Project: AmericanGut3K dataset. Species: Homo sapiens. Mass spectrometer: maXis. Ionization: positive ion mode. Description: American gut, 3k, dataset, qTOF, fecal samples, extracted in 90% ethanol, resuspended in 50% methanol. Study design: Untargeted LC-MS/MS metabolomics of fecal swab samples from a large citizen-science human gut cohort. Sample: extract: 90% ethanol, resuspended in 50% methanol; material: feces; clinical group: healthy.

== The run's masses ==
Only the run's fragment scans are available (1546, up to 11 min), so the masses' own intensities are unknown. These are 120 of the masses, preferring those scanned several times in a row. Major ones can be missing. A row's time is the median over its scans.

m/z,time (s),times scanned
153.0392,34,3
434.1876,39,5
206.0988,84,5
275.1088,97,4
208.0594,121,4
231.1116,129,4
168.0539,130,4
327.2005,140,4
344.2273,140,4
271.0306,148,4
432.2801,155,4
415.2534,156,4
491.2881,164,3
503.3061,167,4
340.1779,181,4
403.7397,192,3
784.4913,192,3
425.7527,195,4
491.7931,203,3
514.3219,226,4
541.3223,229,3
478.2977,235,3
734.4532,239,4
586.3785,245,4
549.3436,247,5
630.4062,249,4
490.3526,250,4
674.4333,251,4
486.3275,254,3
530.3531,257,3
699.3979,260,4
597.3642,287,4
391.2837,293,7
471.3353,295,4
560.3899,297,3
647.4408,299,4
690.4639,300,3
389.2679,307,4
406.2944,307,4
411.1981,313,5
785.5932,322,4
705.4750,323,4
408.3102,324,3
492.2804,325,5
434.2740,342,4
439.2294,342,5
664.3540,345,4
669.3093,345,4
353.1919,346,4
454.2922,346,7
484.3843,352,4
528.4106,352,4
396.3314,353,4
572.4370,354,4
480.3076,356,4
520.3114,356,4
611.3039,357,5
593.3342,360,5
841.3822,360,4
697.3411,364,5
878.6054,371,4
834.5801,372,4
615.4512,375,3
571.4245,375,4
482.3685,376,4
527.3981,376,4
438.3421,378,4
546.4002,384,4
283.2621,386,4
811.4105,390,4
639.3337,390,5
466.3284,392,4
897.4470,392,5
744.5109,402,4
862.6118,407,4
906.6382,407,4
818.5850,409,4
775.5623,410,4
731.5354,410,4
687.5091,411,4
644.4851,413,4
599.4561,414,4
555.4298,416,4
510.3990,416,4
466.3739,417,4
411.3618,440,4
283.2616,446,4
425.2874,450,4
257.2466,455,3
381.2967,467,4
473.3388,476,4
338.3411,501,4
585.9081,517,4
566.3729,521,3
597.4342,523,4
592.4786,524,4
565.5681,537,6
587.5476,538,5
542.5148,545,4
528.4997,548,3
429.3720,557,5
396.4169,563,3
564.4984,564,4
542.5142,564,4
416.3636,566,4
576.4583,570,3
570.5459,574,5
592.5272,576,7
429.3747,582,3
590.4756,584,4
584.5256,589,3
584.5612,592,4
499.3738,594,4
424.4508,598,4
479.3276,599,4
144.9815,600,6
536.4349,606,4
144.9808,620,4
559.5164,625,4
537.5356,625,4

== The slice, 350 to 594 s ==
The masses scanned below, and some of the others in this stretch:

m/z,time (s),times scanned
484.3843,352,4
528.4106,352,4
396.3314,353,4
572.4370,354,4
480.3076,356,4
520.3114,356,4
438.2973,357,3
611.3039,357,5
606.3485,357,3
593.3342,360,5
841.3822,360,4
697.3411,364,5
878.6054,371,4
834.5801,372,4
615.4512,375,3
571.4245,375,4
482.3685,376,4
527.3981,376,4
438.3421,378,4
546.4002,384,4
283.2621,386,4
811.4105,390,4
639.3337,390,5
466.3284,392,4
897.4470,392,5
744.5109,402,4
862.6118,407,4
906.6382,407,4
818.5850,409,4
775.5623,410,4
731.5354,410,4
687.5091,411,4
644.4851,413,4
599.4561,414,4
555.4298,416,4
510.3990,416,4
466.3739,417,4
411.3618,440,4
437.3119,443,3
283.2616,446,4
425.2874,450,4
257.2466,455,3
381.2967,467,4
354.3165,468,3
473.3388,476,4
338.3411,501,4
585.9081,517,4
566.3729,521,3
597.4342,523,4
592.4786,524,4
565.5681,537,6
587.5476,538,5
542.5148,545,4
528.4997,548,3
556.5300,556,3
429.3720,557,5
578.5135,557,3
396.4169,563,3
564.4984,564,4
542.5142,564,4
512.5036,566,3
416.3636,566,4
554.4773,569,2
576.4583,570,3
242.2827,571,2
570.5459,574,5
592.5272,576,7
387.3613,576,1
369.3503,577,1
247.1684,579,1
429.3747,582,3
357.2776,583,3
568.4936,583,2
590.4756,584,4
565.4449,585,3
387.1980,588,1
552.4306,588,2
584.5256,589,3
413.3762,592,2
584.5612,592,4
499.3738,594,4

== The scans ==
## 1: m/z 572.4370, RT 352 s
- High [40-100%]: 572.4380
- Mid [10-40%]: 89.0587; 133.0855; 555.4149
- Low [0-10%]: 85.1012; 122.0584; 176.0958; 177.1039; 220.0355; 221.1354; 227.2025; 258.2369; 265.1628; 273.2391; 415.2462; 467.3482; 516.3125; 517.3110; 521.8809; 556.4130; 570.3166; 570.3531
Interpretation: Ion formula probably C28H62NO10+.

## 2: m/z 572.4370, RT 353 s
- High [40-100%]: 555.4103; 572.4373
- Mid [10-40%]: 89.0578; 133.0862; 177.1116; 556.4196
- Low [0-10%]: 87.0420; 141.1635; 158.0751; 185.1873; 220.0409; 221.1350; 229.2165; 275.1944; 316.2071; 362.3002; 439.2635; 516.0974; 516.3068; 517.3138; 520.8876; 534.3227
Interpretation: Ion formula probably C28H62NO10+. Confidence 0.58.
Ranked candidates for C28H58O10 [M+NH4]+: CCCCCCCCCCOCCOCCOCCOCCOCCOCCOCCOCCOCCO, p=14% | something else, p=86%
Annotated peaks: 133.0862: C6H13O3+ | 141.1635: C10H21+ | 177.1116: C8H17O4+ | 229.2165: C14H29O2+ | 555.4103: C28H59O10+ (NH3 lost) | 572.4373: C28H62NO10+ (precursor)

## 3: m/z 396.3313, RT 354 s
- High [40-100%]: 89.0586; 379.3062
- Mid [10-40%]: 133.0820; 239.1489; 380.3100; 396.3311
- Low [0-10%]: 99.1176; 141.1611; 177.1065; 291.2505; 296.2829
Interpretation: Tentatively 2-[2-[2-[2-(2-decoxyethoxy)ethoxy]ethoxy]ethoxy]ethanol, CCCCCCCCCCOCCOCCOCCOCCOCCO or a related isomer (C20H42O6, [M+NH4]+). Confidence 0.52. Class: Organooxygen compounds. A better scan would help confirm this.
Annotated peaks: 89.0586: C4H9O2+ | 99.1176: C7H15+ | 239.1489: C10H23O6+ | 291.2505: C16H35O4+ | 379.3062: C20H43O6+ (NH3 lost) | 396.3311: C20H46NO6+ (precursor)

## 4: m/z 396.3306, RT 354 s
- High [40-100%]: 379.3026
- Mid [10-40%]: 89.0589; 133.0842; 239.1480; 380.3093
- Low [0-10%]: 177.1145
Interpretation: Tentatively 2-[2-[2-[2-(2-decoxyethoxy)ethoxy]ethoxy]ethoxy]ethanol, CCCCCCCCCCOCCOCCOCCOCCOCCO or a related isomer (C20H42O6, [M+NH4]+). Confidence 0.50. Class: Organooxygen compounds.
Ranked candidates for C20H42O6 [M+NH4]+: 2-[2-[2-[2-(2-decoxyethoxy)ethoxy]ethoxy]ethoxy]ethanol, CCCCCCCCCCOCCOCCOCCOCCOCCO, p=35% | CC(C)CCCCCCCOCCOCCOCCOCCOCCO, p=11% | CCCCCCC(C)CCOCCOCCOCCOCCOCCO, p=5% | CCCCC(C)CCCCOCCOCCOCCOCCOCCO, p=5% | CCCCCCCC(C)COCCOCCOCCOCCOCCO, p=5% | something else, p=39%
Annotated peaks: 89.0589: C4H9O2+ | 239.1480: C10H23O6+ | 379.3026: C20H43O6+ (NH3 lost)

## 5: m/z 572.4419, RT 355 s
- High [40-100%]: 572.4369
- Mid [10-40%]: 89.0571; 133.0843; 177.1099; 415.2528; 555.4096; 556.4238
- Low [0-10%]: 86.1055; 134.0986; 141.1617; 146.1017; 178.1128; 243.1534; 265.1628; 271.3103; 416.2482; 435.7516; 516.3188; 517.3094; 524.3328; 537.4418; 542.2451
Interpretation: Ion formula probably C34H58N3O4+.

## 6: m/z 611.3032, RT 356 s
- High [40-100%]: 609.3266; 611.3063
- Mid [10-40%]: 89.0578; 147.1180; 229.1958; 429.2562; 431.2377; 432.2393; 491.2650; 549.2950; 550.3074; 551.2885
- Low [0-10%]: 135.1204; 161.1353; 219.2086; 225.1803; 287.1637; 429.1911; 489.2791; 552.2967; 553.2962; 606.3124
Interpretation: Ion formula probably C29H48NaO12+. A better scan would help confirm this.

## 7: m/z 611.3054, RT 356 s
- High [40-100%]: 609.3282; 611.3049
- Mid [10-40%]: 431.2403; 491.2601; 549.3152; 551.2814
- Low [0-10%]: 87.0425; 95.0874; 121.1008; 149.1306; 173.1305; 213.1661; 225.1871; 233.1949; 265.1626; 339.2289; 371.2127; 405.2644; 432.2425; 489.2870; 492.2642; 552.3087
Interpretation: Ion formula probably C29H48NaO12+. A better scan would help confirm this.

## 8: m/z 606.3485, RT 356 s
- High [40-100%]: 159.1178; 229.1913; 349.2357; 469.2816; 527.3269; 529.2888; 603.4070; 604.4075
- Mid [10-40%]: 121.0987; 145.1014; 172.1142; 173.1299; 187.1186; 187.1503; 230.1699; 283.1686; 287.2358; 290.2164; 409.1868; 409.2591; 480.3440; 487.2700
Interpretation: Ion formula probably C29H52NO12+. A better scan would help confirm this.

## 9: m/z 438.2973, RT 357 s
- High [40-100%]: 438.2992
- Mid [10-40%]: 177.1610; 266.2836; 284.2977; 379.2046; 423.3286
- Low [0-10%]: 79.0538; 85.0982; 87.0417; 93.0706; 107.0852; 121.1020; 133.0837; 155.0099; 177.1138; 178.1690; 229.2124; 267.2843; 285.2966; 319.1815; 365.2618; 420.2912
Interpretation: The ion is C21H45NO6P+. A better scan would help confirm this.

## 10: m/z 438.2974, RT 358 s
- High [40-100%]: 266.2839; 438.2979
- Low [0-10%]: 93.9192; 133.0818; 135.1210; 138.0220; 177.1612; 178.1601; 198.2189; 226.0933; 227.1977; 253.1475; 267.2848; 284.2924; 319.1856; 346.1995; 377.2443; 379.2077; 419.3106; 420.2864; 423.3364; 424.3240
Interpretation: Tentatively the lipid LPE O-16:1 (C21H44NO6P, [M+H]+). Confidence 0.58.
Annotated peaks: 266.2839: C18H36N+ | 284.2924: C18H38NO+ | 377.2443: C19H38O5P+ (C2H7NO lost) | 420.2864: C21H43NO5P+ (H2O lost) | 438.2979: C21H45NO6P+ (precursor)

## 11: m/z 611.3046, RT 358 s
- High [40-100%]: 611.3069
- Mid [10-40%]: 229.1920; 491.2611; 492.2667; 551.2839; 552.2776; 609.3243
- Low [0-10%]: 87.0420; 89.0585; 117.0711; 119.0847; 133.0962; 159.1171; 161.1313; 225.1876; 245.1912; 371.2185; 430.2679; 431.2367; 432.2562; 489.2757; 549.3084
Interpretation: Ion formula probably C29H48NaO12+. A better scan would help confirm this. Confidence 0.80.
Annotated peaks: 89.0585: C4H9O2+ | 119.0847: C9H11+ | 159.1171: C12H15+ | 161.1313: C12H17+ | 371.2185: C21H32NaO4+ | 431.2367: C23H36NaO6+ | 492.2667: C25H41NaO8+• | 611.3069: C29H48NaO12+ (precursor)

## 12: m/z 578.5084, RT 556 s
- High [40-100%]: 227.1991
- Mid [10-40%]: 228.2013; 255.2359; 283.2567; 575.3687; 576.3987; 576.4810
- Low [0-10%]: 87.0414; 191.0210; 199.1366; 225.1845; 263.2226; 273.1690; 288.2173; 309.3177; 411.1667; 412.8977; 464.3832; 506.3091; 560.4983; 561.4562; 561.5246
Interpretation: Tentatively the lipid Cer 34:0;O3 (C34H69NO4, [M+Na]+). This ion alone may not settle the call. Confidence 0.64.
Annotated peaks: 225.1845: C14H25O2+ | 227.1991: C14H27O2+ | 263.2226: C14H31O4+ | 288.2173: C15H30NO4+ | 560.4983: C34H67NNaO3+ (H2O lost)

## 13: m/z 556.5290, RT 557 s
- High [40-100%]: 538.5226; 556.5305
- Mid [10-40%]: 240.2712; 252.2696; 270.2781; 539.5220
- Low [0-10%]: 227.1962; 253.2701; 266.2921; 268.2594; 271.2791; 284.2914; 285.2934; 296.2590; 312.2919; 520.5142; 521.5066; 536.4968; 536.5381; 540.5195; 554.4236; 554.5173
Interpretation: Elutes with scan 12, and the two masses fit one molecule, C34H69NO4, as [M+Na]+ there and [M+H]+ here. That would make the ion C34H70NO4+.

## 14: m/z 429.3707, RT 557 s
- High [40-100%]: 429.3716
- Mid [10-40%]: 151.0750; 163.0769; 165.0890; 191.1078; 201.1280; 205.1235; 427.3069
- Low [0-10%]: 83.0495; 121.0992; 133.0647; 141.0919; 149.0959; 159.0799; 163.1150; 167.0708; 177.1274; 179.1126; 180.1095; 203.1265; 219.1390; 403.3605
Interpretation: The ion is C29H49O2+. A better scan would help confirm this.

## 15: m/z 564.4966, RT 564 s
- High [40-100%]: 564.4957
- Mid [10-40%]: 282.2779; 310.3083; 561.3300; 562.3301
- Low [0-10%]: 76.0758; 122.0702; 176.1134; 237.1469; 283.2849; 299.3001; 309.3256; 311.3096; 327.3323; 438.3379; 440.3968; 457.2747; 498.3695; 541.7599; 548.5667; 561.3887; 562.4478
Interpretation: The ion is C33H67NNaO4+. This ion alone may not settle the call.

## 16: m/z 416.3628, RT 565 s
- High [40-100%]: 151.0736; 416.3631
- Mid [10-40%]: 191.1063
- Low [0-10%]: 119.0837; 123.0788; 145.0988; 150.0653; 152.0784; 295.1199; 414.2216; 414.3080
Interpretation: Formula candidates: C26H46N3O+ 0.09.

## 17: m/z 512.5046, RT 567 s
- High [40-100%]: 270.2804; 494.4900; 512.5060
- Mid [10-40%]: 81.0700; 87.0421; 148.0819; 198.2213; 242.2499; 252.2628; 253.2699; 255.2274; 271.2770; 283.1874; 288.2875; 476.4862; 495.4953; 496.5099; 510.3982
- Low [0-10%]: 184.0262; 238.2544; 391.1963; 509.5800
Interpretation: The ion is C32H66NO3+. A better scan would help confirm this.

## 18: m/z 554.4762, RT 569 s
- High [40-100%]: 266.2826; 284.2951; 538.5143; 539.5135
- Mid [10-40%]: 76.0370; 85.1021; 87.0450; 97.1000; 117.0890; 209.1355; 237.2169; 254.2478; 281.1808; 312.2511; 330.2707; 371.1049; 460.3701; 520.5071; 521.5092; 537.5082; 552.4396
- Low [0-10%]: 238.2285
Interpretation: Ion formula probably C33H64NO5+. A better scan would help confirm this. Much of the strong signal is not assigned to this ion.

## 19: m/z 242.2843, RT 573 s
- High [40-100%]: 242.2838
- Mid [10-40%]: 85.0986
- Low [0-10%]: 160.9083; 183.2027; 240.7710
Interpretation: The ion is C16H36N+.

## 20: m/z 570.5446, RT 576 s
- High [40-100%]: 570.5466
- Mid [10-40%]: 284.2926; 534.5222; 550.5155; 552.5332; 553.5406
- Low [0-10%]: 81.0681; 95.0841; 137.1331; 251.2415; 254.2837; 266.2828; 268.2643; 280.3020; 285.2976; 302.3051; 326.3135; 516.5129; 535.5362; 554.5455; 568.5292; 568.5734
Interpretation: C35H72NO4+; most likely C35H71NO4 as [M+H]+. No structure assigned. Confidence 0.94. Class: Sphingolipids.
Annotated peaks: 137.1331: C10H17+ | 254.2837: C17H36N+ | 266.2828: C18H36N+ | 268.2643: C17H34NO+ | 284.2926: C18H38NO+ | 302.3051: C18H40NO2+ | 516.5129: C35H66NO+ (3 H2O lost) | 534.5222: C35H68NO2+ (2 H2O lost) | 552.5332: C35H70NO3+ (H2O lost) | 570.5466: C35H72NO4+ (precursor)

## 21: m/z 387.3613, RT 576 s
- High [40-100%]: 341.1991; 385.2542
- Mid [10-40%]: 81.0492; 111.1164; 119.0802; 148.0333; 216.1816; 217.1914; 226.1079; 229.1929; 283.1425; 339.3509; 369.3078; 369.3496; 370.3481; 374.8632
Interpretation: Ion formula probably C27H47O+.

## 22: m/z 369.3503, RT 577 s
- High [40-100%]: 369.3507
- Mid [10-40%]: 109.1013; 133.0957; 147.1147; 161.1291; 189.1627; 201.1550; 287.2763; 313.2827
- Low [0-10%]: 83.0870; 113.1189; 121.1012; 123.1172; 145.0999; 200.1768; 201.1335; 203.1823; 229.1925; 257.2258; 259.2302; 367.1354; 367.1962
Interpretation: Ion formula probably C27H45+.

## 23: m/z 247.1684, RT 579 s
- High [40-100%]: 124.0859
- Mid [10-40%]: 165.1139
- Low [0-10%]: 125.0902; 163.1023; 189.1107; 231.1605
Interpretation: Ion formula probably C16H23O2+. A better scan would help confirm this. Much of the strong signal is not assigned to this ion.

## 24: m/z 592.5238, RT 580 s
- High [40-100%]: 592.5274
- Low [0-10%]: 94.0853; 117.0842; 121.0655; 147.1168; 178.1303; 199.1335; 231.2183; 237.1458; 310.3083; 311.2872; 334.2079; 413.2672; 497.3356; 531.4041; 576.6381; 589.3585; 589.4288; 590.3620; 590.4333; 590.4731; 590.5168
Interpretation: Comes out with scan 20, and the two masses fit one molecule, C35H71NO4, as [M+H]+ there and [M+Na]+ here. That would make the ion C35H71NNaO4+.

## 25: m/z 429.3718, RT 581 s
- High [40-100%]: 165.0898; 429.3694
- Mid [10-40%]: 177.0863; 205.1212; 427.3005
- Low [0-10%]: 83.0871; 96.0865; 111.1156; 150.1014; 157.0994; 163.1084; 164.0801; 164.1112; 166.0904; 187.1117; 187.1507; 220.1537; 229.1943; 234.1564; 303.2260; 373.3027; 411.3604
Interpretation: The ion is C29H49O2+. A better scan would help confirm this. Confidence 0.94.
Annotated peaks: 111.1156: C8H15+ | 165.0898: C10H13O2+ | 187.1117: C13H15O+ | 205.1212: C13H17O2+ | 229.1943: C17H25+ | 411.3604: C29H47O+ (H2O lost) | 429.3694: C29H49O2+ (precursor)

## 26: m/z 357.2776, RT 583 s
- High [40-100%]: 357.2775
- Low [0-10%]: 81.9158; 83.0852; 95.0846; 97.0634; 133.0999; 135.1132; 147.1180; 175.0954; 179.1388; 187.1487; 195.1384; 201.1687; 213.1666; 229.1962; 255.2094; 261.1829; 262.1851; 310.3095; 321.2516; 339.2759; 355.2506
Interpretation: Ion formula probably C24H37O2+.

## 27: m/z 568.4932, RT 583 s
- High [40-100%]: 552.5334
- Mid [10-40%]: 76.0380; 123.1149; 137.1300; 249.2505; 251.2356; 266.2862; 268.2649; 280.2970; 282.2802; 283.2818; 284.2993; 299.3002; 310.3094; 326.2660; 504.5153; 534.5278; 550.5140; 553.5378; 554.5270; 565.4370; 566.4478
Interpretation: Ion formula probably C34H66NO5+. Much of the strong signal is not assigned to this ion.

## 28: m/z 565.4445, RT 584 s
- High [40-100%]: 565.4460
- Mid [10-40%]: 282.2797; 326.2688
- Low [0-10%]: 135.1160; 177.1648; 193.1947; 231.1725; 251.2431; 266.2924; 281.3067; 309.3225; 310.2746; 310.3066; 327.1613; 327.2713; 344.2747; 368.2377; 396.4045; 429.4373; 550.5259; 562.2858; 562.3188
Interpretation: Ion formula probably C32H62NaO6+. This ion alone may not settle the call.

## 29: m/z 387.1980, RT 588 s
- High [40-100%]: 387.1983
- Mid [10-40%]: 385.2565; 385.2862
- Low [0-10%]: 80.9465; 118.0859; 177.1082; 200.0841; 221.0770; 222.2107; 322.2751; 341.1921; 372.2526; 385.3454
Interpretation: Neutral losses: CH2O2 to 341.1921. Low-mass fragments fit 118.0859 C5H12NO2+.

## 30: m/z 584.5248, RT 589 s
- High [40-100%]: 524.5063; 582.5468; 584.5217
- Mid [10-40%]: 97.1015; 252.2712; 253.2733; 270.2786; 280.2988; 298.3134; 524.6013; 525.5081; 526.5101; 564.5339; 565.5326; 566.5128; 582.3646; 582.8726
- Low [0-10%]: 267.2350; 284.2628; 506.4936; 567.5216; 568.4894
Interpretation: Ion formula probably C35H70NO5+.

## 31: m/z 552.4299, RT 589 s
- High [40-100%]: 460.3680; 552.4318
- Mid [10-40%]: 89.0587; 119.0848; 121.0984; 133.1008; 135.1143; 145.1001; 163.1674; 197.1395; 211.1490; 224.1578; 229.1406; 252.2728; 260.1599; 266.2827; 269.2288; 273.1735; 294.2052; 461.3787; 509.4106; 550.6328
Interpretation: Low-mass fragments fit 145.1001 C11H13+, 133.1008 C10H13+, 119.0848 C9H11+, 89.0587 C4H9O2+.

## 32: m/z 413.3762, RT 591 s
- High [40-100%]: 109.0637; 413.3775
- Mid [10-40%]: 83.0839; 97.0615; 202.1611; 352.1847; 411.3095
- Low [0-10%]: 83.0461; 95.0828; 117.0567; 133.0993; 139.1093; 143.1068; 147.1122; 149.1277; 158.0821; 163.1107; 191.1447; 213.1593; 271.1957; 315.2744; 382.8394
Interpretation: The ion is C29H49O+. A better scan would help confirm this.

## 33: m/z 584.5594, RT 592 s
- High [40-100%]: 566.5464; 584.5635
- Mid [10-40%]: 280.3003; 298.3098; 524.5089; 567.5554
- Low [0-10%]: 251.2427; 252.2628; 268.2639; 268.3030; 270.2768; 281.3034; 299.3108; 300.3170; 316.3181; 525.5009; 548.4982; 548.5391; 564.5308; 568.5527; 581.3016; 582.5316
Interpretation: Likely the lipid Cer 36:0;O3 (C36H73NO4, [M+H]+). Confidence 0.89.
Annotated peaks: 268.2639: C17H34NO+ | 270.2768: C17H36NO+ | 280.3003: C19H38N+ | 298.3098: C19H40NO+ | 548.5391: C36H70NO2+ (2 H2O lost) | 566.5464: C36H72NO3+ (H2O lost) | 584.5635: C36H74NO4+ (precursor)

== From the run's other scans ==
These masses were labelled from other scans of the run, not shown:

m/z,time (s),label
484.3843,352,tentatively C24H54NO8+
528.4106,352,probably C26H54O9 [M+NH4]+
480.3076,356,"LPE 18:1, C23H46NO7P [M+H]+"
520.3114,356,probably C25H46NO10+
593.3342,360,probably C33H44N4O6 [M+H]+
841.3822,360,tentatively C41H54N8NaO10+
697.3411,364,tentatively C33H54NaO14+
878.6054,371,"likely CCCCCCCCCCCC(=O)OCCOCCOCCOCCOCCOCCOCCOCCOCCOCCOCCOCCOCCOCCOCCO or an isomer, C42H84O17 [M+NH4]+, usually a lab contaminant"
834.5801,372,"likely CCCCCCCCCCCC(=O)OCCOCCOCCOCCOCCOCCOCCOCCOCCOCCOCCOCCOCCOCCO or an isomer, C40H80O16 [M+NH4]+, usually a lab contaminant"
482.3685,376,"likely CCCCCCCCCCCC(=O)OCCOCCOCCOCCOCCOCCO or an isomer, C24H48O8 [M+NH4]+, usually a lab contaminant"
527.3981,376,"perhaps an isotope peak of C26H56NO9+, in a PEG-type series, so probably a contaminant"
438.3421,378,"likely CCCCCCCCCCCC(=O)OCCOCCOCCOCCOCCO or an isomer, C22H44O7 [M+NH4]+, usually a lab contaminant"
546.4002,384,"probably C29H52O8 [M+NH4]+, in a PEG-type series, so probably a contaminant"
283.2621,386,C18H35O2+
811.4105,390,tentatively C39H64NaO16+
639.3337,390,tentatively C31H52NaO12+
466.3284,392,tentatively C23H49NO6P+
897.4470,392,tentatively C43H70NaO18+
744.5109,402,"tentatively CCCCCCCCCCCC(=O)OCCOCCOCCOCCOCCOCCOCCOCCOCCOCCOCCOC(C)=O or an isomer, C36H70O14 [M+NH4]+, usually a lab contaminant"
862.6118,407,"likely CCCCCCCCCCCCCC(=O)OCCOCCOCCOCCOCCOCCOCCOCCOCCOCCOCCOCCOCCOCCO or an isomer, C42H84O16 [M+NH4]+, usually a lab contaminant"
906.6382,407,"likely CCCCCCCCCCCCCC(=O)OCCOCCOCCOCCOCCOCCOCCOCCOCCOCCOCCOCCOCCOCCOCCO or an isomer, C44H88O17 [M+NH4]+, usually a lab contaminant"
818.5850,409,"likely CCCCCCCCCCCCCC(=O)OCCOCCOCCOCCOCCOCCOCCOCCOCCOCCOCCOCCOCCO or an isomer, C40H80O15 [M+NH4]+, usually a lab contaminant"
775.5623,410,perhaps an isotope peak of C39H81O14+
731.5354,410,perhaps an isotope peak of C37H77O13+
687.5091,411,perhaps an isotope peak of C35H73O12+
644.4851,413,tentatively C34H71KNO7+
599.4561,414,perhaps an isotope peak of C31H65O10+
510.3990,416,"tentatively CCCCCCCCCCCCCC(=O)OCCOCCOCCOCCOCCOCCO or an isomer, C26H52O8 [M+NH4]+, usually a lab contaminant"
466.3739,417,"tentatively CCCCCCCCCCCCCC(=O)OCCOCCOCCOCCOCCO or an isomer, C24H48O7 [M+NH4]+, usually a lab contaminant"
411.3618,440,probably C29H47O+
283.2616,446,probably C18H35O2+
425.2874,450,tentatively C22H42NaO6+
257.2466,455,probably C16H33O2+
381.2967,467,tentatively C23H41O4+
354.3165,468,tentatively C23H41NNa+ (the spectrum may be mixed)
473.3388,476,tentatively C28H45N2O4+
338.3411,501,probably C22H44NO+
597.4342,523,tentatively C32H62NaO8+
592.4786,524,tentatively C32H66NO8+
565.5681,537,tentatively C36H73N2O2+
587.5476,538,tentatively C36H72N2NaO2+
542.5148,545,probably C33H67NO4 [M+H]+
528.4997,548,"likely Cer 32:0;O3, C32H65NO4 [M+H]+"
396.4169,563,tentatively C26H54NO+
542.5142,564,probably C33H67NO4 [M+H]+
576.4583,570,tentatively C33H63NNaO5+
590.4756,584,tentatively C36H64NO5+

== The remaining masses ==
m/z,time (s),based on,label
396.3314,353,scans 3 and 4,"tentatively 2-[2-[2-[2-(2-decoxyethoxy)ethoxy]ethoxy]ethoxy]ethanol or an isomer, C20H42O6 [M+NH4]+, usually a lab contaminant"
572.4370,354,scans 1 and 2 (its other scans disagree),tentatively C28H62NO10+
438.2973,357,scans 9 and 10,"tentatively LPE O-16:1, C21H44NO6P [M+H]+"
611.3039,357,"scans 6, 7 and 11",tentatively C29H48NaO12+
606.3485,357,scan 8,tentatively C29H52NO12+
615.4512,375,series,"probably a PEG-type polymer or detergent, one of a series 44.026 Da apart in neutral mass"
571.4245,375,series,"probably a PEG-type polymer or detergent, one of a series 44.026 Da apart in neutral mass"
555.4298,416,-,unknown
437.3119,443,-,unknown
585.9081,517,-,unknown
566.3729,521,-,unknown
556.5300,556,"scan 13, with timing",probably [M+H]+ of the molecule that gives 578.5135 (tentatively Cer 34:0;O3)
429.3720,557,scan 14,probably C29H49O2+
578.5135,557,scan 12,"tentatively Cer 34:0;O3, C34H69NO4 [M+Na]+"
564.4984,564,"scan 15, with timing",probably [M+Na]+ of the molecule that gives 542.5142 (C33H67NO4)
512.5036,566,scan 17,probably C32H66NO3+
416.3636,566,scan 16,unknown
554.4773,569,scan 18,tentatively C33H64NO5+ (the spectrum may be mixed)
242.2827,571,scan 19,probably C16H36N+
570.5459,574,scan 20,probably C35H71NO4 [M+H]+
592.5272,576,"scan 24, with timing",probably [M+Na]+ of the molecule that gives 570.5459 (C35H71NO4)
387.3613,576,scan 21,tentatively C27H47O+
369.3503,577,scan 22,tentatively C27H45+
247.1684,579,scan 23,tentatively C16H23O2+ (the spectrum may be mixed)
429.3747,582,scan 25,probably C29H49O2+
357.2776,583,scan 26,tentatively C24H37O2+
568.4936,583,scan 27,tentatively C34H66NO5+ (the spectrum may be mixed)
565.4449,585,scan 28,tentatively C32H62NaO6+
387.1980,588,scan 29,unknown
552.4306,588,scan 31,unknown
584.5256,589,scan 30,tentatively C35H70NO5+
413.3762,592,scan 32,probably C29H49O+
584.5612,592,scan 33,"likely Cer 36:0;O3, C36H73NO4 [M+H]+"
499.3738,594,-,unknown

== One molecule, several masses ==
- At 557 s, 2 masses probably come from one molecule, tentatively Cer 34:0;O3 (C34H69NO4): 578.5135 [M+Na]+ and 556.5300 [M+H]+.
- At 564 s, 2 masses probably come from one molecule, C33H67NO4: 542.5142 [M+H]+ and 564.4984 [M+Na]+.
- At 574 s, 2 masses probably come from one molecule, C35H71NO4: 570.5459 [M+H]+ and 592.5272 [M+Na]+.